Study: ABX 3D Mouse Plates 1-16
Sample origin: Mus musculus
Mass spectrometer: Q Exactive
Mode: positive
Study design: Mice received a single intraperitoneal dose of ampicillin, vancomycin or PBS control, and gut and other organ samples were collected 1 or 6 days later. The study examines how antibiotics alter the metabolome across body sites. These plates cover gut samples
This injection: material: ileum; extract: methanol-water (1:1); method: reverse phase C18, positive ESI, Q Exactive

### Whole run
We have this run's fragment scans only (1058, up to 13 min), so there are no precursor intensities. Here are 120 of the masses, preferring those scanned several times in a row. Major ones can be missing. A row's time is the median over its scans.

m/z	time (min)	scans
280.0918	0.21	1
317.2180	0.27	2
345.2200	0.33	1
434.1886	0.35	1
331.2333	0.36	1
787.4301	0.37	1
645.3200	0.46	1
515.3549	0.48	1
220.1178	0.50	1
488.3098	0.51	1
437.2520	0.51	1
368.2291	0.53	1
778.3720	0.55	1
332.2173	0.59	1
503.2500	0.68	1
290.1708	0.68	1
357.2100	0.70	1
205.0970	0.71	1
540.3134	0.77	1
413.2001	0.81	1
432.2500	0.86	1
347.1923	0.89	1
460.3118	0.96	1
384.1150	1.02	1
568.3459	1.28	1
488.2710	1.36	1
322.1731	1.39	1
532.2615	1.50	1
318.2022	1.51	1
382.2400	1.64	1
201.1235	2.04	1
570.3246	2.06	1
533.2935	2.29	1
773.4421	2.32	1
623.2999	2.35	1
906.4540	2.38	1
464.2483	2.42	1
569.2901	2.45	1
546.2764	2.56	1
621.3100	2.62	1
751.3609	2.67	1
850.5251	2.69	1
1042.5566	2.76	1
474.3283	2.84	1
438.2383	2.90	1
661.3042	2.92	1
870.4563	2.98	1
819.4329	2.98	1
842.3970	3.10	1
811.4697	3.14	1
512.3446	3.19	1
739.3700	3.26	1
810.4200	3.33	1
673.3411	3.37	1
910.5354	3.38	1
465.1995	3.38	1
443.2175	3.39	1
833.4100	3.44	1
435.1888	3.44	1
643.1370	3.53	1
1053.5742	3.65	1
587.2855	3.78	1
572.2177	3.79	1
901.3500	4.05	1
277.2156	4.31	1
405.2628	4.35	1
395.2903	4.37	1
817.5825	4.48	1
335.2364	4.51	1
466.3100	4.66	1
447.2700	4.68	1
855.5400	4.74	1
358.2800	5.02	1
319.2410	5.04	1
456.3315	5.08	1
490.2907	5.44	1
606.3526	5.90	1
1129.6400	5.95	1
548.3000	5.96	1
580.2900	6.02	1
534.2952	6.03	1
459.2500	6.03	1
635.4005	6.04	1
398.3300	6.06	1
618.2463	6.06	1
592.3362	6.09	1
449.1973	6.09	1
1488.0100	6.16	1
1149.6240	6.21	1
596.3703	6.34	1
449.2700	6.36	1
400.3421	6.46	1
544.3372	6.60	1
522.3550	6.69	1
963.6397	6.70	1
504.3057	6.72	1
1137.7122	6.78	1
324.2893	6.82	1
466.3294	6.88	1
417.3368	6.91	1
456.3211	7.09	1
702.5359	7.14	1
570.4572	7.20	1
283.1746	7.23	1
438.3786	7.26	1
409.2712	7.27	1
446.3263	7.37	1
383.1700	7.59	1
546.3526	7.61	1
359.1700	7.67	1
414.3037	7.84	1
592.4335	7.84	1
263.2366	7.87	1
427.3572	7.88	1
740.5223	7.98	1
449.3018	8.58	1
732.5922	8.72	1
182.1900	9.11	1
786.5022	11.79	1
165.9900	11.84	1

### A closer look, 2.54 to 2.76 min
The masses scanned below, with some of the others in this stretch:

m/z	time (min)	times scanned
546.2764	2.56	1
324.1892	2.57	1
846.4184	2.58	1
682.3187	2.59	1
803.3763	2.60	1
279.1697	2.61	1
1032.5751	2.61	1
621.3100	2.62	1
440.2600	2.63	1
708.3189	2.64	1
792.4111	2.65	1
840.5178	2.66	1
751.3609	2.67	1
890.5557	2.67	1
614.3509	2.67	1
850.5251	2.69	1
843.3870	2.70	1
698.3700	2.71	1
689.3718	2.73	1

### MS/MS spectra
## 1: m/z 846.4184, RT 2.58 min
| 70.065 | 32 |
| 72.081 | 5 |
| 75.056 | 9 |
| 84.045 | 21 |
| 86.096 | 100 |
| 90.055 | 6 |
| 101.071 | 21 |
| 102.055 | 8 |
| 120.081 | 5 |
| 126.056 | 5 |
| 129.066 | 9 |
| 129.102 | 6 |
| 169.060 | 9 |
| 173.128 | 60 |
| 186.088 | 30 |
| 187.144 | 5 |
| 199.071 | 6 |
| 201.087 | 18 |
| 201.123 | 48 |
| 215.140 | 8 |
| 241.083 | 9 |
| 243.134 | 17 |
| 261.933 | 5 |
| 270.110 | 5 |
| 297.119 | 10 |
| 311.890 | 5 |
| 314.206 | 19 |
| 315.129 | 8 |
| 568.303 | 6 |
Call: C35H60N9O15+; most likely C35H59N9O15 as [M+H]+. No structure assigned. Confidence 0.87. Class: Carboxylic acids and derivatives.
Assigned peaks: 70.065 = C4H8N+ | 72.081 = C4H10N+ | 75.056 = C2H7N2O+ | 84.045 = C4H6NO+ | 86.096 = C5H12N+ | 90.055 = C3H8NO2+ | 101.071 = C4H9N2O+ | 102.055 = C4H8NO2+ | 120.081 = C8H10N+ | 129.066 = C5H9N2O2+ | 169.060 = C7H9N2O3+ | 173.128 = C8H17N2O2+ | 186.088 = C7H12N3O3+ | 187.144 = C9H19N2O2+ | 199.071 = C8H11N2O4+ | 201.087 = C8H13N2O4+ | 201.123 = C9H17N2O3+ | 215.140 = C10H19N2O3+ | 243.134 = C11H19N2O4+ | 270.110 = C12H12N7O+ | 568.303 = C19H46N5O14+

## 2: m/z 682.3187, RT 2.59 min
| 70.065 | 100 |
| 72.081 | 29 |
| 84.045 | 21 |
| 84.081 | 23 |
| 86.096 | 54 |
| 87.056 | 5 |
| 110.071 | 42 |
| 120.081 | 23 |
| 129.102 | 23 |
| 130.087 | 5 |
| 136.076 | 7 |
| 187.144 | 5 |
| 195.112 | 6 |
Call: Low-mass fragments fit 136.076 C8H10NO+, 130.087 C6H12NO2+, 120.081 C8H10N+, 110.071 C5H8N3+, 87.056 C3H7N2O+, 86.096 C5H12N+, 84.081 C5H10N+, 84.045 C4H6NO+, 72.081 C4H10N+, 70.065 C4H8N+. Possible markers: 120.081 (phenylalanine immonium), 110.071 (histidine immonium), 86.096 (leucine or isoleucine immonium). Formula candidates: C33H44N7O9+, score 0.09. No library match.

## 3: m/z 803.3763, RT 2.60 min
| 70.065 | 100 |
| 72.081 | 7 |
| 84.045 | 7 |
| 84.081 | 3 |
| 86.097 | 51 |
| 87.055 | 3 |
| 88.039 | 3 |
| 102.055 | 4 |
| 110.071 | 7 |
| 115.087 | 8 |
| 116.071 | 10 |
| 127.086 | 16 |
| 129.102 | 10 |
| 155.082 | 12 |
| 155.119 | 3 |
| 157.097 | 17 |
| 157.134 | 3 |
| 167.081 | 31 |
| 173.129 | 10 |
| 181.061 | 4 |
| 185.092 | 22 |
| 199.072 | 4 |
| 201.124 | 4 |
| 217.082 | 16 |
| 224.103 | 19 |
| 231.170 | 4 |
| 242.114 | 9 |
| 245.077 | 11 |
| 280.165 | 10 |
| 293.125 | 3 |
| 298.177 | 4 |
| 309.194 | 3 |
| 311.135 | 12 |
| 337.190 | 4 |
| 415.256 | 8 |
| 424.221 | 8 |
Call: Tentative composition C33H55N8O15+. Confidence 0.88. Class: Polypeptides.
Assigned peaks: 70.065 = C4H8N+ | 72.081 = C4H10N+ | 84.045 = C4H6NO+ | 86.097 = C5H12N+ | 110.071 = C5H8N3+ | 115.087 = C5H11N2O+ | 116.071 = C5H10NO2+ | 127.086 = C6H11N2O+ | 155.082 = C7H11N2O2+ | 157.097 = C7H13N2O2+ | 167.081 = C8H11N2O2+ | 173.129 = C8H17N2O2+ | 181.061 = C8H9N2O3+ | 185.092 = C8H13N2O3+ | 217.082 = C8H13N2O5+ | 224.103 = C10H14N3O3+ | 280.165 = C14H22N3O3+ | 311.135 = C13H19N4O5+

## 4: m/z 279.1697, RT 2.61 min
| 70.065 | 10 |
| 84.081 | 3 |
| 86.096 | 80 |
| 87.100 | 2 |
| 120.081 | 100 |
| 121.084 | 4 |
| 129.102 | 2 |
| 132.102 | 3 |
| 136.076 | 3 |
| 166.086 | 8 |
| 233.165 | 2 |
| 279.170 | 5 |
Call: Tentatively H-Leu-Phe-OH, CC(C)CC(N)C(=O)NC(Cc1ccccc1)C(=O)O or a related isomer (C15H22N2O3, [M+H]+). Confidence 0.52. Class: Carboxylic acids and derivatives.
Assigned peaks: 70.065 = C4H8N+ | 86.096 = C5H12N+ | 120.081 = C8H10N+ | 166.086 = C9H12NO2+ | 279.170 = C15H23N2O3+ (precursor)

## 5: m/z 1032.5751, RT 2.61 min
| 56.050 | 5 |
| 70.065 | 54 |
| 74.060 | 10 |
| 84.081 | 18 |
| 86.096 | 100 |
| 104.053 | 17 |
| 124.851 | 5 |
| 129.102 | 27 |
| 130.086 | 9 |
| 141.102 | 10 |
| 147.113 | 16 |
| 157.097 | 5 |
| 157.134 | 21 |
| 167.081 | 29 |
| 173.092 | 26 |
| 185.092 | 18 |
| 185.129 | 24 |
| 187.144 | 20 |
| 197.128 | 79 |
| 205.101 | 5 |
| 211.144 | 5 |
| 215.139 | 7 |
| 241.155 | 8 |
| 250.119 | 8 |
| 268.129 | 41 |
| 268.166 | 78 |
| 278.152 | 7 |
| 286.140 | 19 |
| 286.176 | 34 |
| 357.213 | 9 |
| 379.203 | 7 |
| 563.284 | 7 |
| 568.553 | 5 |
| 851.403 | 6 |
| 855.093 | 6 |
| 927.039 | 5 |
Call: Low-mass fragments fit 173.092 C7H13N2O3+, 167.081 C8H11N2O2+, 157.134 C8H17N2O+, 147.113 C6H15N2O2+, 141.102 C7H13N2O+, 130.086 C6H12NO2+, 86.096 C5H12N+, 84.081 C5H10N+, 74.060 C3H8NO+, 70.065 C4H8N+, 56.050 C3H6N+. Possible markers: 86.096 (leucine or isoleucine immonium), 84.081 (lysine or pipecolate immonium), 70.065 (proline immonium). Formula: undetermined. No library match.

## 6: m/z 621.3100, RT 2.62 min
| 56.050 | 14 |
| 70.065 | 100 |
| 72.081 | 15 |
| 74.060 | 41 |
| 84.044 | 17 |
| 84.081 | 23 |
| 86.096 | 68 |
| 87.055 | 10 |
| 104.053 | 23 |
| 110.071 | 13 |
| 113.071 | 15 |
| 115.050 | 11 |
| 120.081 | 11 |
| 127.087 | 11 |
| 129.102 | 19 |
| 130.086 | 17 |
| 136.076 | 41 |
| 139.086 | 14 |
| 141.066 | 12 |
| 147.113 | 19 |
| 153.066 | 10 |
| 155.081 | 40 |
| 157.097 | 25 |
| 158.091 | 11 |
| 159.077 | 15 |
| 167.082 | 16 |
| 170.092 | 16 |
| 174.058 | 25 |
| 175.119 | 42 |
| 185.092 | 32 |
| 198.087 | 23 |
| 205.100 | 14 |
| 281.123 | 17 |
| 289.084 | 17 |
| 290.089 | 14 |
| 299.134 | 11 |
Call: Low-mass fragments fit 170.092 C7H12N3O2+, 167.082 C8H11N2O2+, 159.077 C6H11N2O3+, 157.097 C7H13N2O2+, 155.081 C7H11N2O2+, 153.066 C7H9N2O2+, 147.113 C6H15N2O2+, 141.066 C6H9N2O2+, 139.086 C7H11N2O+, 136.076 C8H10NO+, 130.086 C6H12NO2+, 127.087 C6H11N2O+, 120.081 C8H10N+, 115.050 C4H7N2O2+, 113.071 C5H9N2O+, 110.071 C5H8N3+, 87.055 C3H7N2O+, 86.096 C5H12N+, 84.081 C5H10N+, 84.044 C4H6NO+, 74.060 C3H8NO+, 72.081 C4H10N+, 70.065 C4H8N+, 56.050 C3H6N+. Possible markers: 136.076 (tyrosine immonium), 86.096 (leucine or isoleucine immonium), 84.081 (lysine or pipecolate immonium). Formula candidates: C34H45N4O5S+, score 0.11. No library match.

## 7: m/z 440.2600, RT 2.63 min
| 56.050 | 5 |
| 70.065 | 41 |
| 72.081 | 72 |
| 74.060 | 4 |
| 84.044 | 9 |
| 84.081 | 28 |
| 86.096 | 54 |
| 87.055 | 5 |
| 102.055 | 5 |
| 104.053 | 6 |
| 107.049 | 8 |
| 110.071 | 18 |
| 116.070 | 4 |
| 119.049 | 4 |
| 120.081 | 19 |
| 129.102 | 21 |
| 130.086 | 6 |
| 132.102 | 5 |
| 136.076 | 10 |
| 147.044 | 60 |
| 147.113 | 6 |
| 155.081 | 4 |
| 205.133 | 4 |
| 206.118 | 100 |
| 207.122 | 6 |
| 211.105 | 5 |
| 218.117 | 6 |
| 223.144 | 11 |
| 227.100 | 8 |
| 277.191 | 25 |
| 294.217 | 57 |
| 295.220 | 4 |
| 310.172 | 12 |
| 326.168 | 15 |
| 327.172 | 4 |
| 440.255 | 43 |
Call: Low-mass fragments fit 147.113 C6H15N2O2+, 136.076 C8H10NO+, 132.102 C6H14NO2+, 130.086 C6H12NO2+, 120.081 C8H10N+, 110.071 C5H8N3+, 107.049 C7H7O+, 102.055 C4H8NO2+, 86.096 C5H12N+, 84.081 C5H10N+, 84.044 C4H6NO+, 72.081 C4H10N+, 70.065 C4H8N+. Possible markers: 120.081 (phenylalanine immonium), 110.071 (histidine immonium), 86.096 (leucine or isoleucine immonium). Formula: undetermined. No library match.

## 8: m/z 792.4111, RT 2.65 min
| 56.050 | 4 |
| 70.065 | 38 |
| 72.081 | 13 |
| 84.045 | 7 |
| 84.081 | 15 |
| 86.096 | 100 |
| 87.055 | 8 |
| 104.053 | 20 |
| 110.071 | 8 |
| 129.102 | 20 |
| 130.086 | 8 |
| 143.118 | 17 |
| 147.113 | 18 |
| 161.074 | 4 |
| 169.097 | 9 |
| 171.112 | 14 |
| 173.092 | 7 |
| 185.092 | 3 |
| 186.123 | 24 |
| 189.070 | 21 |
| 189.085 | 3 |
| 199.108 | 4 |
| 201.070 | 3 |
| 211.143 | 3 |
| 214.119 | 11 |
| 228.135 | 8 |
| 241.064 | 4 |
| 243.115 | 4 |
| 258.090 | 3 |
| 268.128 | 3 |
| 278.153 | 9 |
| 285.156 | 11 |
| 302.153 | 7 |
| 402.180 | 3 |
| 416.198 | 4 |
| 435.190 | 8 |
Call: Tentative composition C33H62N9O9S2+. Confidence 0.71.
Assigned peaks: 56.050 = C3H6N+ | 70.065 = C4H8N+ | 72.081 = C4H10N+ | 84.045 = C4H6NO+ | 84.081 = C5H10N+ | 86.096 = C5H12N+ | 87.055 = C3H7N2O+ | 104.053 = C4H10NS+ | 110.071 = C5H8N3+ | 130.086 = C6H12NO2+ | 143.118 = C7H15N2O+ | 147.113 = C6H15N2O2+ | 171.112 = C8H15N2O2+ | 173.092 = C7H13N2O3+ | 186.123 = C8H16N3O2+ | 278.153 = C11H24N3O3S+

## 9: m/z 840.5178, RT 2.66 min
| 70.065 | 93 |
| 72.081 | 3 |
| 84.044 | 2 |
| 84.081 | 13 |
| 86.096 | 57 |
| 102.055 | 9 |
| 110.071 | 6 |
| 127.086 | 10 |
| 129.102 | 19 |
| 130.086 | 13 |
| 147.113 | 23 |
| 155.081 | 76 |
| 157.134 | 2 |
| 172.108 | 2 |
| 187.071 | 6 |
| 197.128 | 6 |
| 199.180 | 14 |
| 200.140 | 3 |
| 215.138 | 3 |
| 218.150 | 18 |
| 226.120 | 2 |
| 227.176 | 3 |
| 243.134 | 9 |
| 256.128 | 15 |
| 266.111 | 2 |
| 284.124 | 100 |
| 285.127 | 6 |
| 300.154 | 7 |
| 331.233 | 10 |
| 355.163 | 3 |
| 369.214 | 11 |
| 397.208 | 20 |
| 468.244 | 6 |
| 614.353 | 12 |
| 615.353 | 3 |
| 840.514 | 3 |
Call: C39H70N9O11+; most likely C39H69N9O11 as [M+H]+. No structure assigned. Confidence 0.75.
Assigned peaks: 70.065 = C4H8N+ | 84.081 = C5H10N+ | 86.096 = C5H12N+ | 102.055 = C4H8NO2+ | 110.071 = C5H8N3+ | 127.086 = C6H11N2O+ | 130.086 = C6H12NO2+ | 147.113 = C6H15N2O2+ | 155.081 = C7H11N2O2+ | 187.071 = C7H11N2O4+ | 197.128 = C10H17N2O2+ | 199.180 = C11H23N2O+ | 218.150 = C9H20N3O3+ | 243.134 = C11H19N2O4+ | 256.128 = C11H18N3O4+ | 284.124 = C12H18N3O5+ | 331.233 = C15H31N4O4+ | 840.514 = C39H70N9O11+ (precursor)

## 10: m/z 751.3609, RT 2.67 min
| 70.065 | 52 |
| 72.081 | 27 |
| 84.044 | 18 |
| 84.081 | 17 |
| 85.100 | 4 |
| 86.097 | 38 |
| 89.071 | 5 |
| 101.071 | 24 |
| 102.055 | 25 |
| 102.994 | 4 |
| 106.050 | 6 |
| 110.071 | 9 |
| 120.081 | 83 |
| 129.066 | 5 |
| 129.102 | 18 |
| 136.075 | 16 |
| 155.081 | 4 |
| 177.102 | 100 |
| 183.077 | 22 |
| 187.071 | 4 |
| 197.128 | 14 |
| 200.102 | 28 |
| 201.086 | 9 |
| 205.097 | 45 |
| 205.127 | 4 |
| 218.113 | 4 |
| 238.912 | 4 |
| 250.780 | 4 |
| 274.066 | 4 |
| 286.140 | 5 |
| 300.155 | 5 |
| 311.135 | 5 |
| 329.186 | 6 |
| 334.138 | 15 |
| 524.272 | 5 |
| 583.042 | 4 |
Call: Low-mass fragments fit 136.075 C8H10NO+, 129.066 C5H9N2O2+, 120.081 C8H10N+, 110.071 C5H8N3+, 106.050 C3H8NO3+, 102.055 C4H8NO2+, 101.071 C4H9N2O+, 89.071 C3H9N2O+, 86.097 C5H12N+, 84.081 C5H10N+, 84.044 C4H6NO+, 72.081 C4H10N+, 70.065 C4H8N+. Possible markers: 136.075 (tyrosine immonium), 120.081 (phenylalanine immonium), 86.097 (leucine or isoleucine immonium). Formula candidates: C32H55N4O16+, score 0.10. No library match.

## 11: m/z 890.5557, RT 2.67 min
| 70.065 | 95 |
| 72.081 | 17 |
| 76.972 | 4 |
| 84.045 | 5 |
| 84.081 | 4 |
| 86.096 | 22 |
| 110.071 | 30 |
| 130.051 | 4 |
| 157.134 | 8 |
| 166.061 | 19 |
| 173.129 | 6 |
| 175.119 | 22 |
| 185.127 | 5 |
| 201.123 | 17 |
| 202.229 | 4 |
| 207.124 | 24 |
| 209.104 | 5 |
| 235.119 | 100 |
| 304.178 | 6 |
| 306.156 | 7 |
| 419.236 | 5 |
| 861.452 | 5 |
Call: C41H72N13O9+; most likely C41H71N13O9 as [M+H]+. No structure assigned. Confidence 0.80.
Assigned peaks: 70.065 = C4H8N+ | 72.081 = C4H10N+ | 84.045 = C4H6NO+ | 86.096 = C5H12N+ | 110.071 = C5H8N3+ | 157.134 = C8H17N2O+ | 166.061 = C7H8N3O2+ | 173.129 = C8H17N2O2+ | 175.119 = C6H15N4O2+ | 201.123 = C9H17N2O3+ | 202.229 = C11H28N3+ | 207.124 = C10H15N4O+ | 209.104 = C9H13N4O2+ | 235.119 = C11H15N4O2+ | 304.178 = C15H22N5O2+

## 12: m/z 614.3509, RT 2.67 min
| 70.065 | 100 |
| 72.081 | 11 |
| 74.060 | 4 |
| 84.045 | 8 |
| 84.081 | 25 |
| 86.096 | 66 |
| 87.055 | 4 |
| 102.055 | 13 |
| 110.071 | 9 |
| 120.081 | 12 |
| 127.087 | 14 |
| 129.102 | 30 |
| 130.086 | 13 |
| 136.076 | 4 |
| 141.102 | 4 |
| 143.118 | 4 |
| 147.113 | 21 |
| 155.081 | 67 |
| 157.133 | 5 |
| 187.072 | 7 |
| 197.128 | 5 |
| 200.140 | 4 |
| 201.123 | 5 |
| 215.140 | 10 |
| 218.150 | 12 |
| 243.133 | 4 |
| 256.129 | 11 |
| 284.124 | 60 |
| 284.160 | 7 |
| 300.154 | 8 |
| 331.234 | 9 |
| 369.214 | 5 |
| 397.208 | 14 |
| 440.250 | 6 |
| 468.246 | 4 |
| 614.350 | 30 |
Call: Tentative composition C27H48N7O9+. Confidence 0.70.
Assigned peaks: 70.065 = C4H8N+ | 72.081 = C4H10N+ | 84.045 = C4H6NO+ | 84.081 = C5H10N+ | 86.096 = C5H12N+ | 87.055 = C3H7N2O+ | 102.055 = C4H8NO2+ | 110.071 = C5H8N3+ | 120.081 = C8H10N+ | 127.087 = C6H11N2O+ | 130.086 = C6H12NO2+ | 136.076 = C8H10NO+ | 141.102 = C7H13N2O+ | 143.118 = C7H15N2O+ | 147.113 = C6H15N2O2+ | 155.081 = C7H11N2O2+ | 157.133 = C8H17N2O+ | 187.072 = C7H11N2O4+ | 197.128 = C10H17N2O2+ | 200.140 = C9H18N3O2+ | 201.123 = C9H17N2O3+ | 215.140 = C10H19N2O3+ | 218.150 = C9H20N3O3+ | 256.129 = C11H18N3O4+ | 284.124 = C12H18N3O5+ | 284.160 = C13H22N3O4+ | 331.234 = C15H31N4O4+ | 369.214 = C17H29N4O5+ | 397.208 = C18H29N4O6+ | 440.250 = C20H34N5O6+ | 614.350 = C27H48N7O9+ (precursor)

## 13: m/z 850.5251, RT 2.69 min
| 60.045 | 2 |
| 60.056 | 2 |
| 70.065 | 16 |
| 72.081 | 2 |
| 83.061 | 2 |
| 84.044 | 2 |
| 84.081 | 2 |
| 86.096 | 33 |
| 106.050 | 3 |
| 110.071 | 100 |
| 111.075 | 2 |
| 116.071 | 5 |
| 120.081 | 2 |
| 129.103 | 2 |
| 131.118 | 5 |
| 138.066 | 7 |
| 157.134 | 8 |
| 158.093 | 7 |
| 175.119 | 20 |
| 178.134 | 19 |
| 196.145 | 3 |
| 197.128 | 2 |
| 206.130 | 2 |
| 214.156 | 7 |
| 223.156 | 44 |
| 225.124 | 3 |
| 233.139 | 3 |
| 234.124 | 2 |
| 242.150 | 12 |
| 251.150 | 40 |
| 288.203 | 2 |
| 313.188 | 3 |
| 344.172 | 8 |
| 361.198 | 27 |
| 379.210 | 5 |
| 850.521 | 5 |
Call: Low-mass fragments fit 158.093 C6H12N3O2+, 157.134 C8H17N2O+, 138.066 C6H8N3O+, 131.118 C6H15N2O+, 116.071 C5H10NO2+, 110.071 C5H8N3+, 86.096 C5H12N+, 70.065 C4H8N+. Possible markers: 110.071 (histidine immonium), 86.096 (leucine or isoleucine immonium), 70.065 (proline immonium). Formula: undetermined. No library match.

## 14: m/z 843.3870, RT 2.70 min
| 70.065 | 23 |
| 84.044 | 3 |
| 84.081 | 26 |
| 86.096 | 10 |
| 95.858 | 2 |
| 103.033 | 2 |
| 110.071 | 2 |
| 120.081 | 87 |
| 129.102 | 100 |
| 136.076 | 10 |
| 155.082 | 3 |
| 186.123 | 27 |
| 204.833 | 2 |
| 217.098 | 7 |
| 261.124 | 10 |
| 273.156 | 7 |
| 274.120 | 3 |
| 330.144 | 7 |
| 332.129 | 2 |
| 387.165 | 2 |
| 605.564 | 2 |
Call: Tentative composition C39H55N8O13+. Confidence 0.83. Class: Polypeptides.
Assigned peaks: 70.065 = C4H8N+ | 84.081 = C5H10N+ | 86.096 = C5H12N+ | 120.081 = C8H10N+ | 136.076 = C8H10NO+ | 186.123 = C8H16N3O2+ | 217.098 = C12H13N2O2+ | 261.124 = C14H17N2O3+ | 273.156 = C11H21N4O4+ | 330.144 = C17H20N3O4+

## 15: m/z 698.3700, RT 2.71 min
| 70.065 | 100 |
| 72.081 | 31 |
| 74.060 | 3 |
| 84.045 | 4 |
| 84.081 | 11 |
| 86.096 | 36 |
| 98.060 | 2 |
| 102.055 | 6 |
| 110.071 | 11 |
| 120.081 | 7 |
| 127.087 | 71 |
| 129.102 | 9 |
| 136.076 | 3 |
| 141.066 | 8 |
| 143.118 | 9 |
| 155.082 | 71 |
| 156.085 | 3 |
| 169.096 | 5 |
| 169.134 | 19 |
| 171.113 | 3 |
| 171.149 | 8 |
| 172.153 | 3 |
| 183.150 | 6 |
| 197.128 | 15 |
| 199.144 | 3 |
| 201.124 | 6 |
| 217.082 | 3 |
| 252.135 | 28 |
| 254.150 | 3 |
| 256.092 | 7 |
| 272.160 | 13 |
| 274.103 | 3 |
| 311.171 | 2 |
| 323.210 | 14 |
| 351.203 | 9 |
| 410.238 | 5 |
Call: C31H52N7O11+; most likely C31H51N7O11 as [M+H]+. No structure assigned. Confidence 0.89. Class: Polypeptides.
Assigned peaks: 70.065 = C4H8N+ | 72.081 = C4H10N+ | 84.081 = C5H10N+ | 86.096 = C5H12N+ | 102.055 = C4H8NO2+ | 110.071 = C5H8N3+ | 120.081 = C8H10N+ | 127.087 = C6H11N2O+ | 141.066 = C6H9N2O2+ | 143.118 = C7H15N2O+ | 155.082 = C7H11N2O2+ | 169.134 = C9H17N2O+ | 171.149 = C9H19N2O+ | 183.150 = C10H19N2O+ | 197.128 = C10H17N2O2+ | 201.124 = C9H17N2O3+ | 252.135 = C12H18N3O3+ | 256.092 = C10H14N3O5+ | 272.160 = C12H22N3O4+ | 351.203 = C17H27N4O4+ | 410.238 = C18H36NO9+
Chance of each structure for C31H51N7O11 [M+H]+: 0.07 CCC(C)C(NC(=O)C(CCC(=O)O)NC(=O)C(CO)NC(=O)C(NC(=O)C1CCCN1C(=O)C1CCCN1C(=O)CN)C(C)C)C(=O)O (in silico) | 0.06 CC(C)CC(NC(=O)C(CCC(=O)O)NC(=O)C(CO)NC(=O)C(NC(=O)C1CCCN1C(=O)C1CCCN1C(=O)CN)C(C)C)C(=O)O (in silico) | 0.87 something else

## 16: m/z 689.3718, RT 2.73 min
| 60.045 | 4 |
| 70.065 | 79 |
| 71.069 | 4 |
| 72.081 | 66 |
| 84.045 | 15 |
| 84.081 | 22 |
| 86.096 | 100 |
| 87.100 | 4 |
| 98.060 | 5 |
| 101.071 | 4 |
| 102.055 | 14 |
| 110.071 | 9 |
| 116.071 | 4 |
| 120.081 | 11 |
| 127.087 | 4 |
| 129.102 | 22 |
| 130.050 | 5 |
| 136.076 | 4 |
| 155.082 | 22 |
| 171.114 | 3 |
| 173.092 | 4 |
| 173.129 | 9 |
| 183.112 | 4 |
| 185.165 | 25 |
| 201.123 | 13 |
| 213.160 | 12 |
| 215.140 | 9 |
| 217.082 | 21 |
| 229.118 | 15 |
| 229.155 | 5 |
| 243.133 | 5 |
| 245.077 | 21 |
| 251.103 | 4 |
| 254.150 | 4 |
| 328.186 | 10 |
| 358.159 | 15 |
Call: Tentative composition C30H53N6O12+. Confidence 0.66.
Assigned peaks: 60.045 = C2H6NO+ | 70.065 = C4H8N+ | 72.081 = C4H10N+ | 84.045 = C4H6NO+ | 84.081 = C5H10N+ | 86.096 = C5H12N+ | 98.060 = C5H8NO+ | 102.055 = C4H8NO2+ | 110.071 = C5H8N3+ | 120.081 = C8H10N+ | 130.050 = C5H8NO3+ | 136.076 = C8H10NO+ | 155.082 = C7H11N2O2+ | 173.129 = C8H17N2O2+ | 183.112 = C9H15N2O2+ | 185.165 = C10H21N2O+ | 201.123 = C9H17N2O3+ | 213.160 = C11H21N2O2+ | 215.140 = C10H19N2O3+ | 217.082 = C8H13N2O5+ | 229.118 = C10H17N2O4+ | 229.155 = C11H21N2O3+ | 243.133 = C11H19N2O4+ | 245.077 = C9H13N2O6+ | 254.150 = C12H20N3O3+ | 328.186 = C15H26N3O5+ | 358.159 = C27H20N+

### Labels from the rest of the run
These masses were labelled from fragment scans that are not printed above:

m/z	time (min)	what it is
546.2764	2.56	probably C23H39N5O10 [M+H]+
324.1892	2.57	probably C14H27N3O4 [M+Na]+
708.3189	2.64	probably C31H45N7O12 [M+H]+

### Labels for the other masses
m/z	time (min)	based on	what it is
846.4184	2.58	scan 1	probably C35H59N9O15 [M+H]+
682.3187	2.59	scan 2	unknown
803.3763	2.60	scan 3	tentatively C33H55N8O15+
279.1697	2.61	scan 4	tentatively H-Leu-Phe-OH or an isomer, C15H22N2O3 [M+H]+
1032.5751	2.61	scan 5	unknown
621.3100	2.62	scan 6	unknown
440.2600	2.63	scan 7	unknown
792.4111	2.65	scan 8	tentatively C33H62N9O9S2+
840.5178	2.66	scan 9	probably C39H69N9O11 [M+H]+
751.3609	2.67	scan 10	unknown
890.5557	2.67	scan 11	probably C41H71N13O9 [M+H]+
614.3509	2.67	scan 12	tentatively C27H48N7O9+
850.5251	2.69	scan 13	unknown
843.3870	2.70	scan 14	tentatively C39H55N8O13+
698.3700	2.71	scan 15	probably C31H51N7O11 [M+H]+
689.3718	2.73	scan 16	tentatively C30H53N6O12+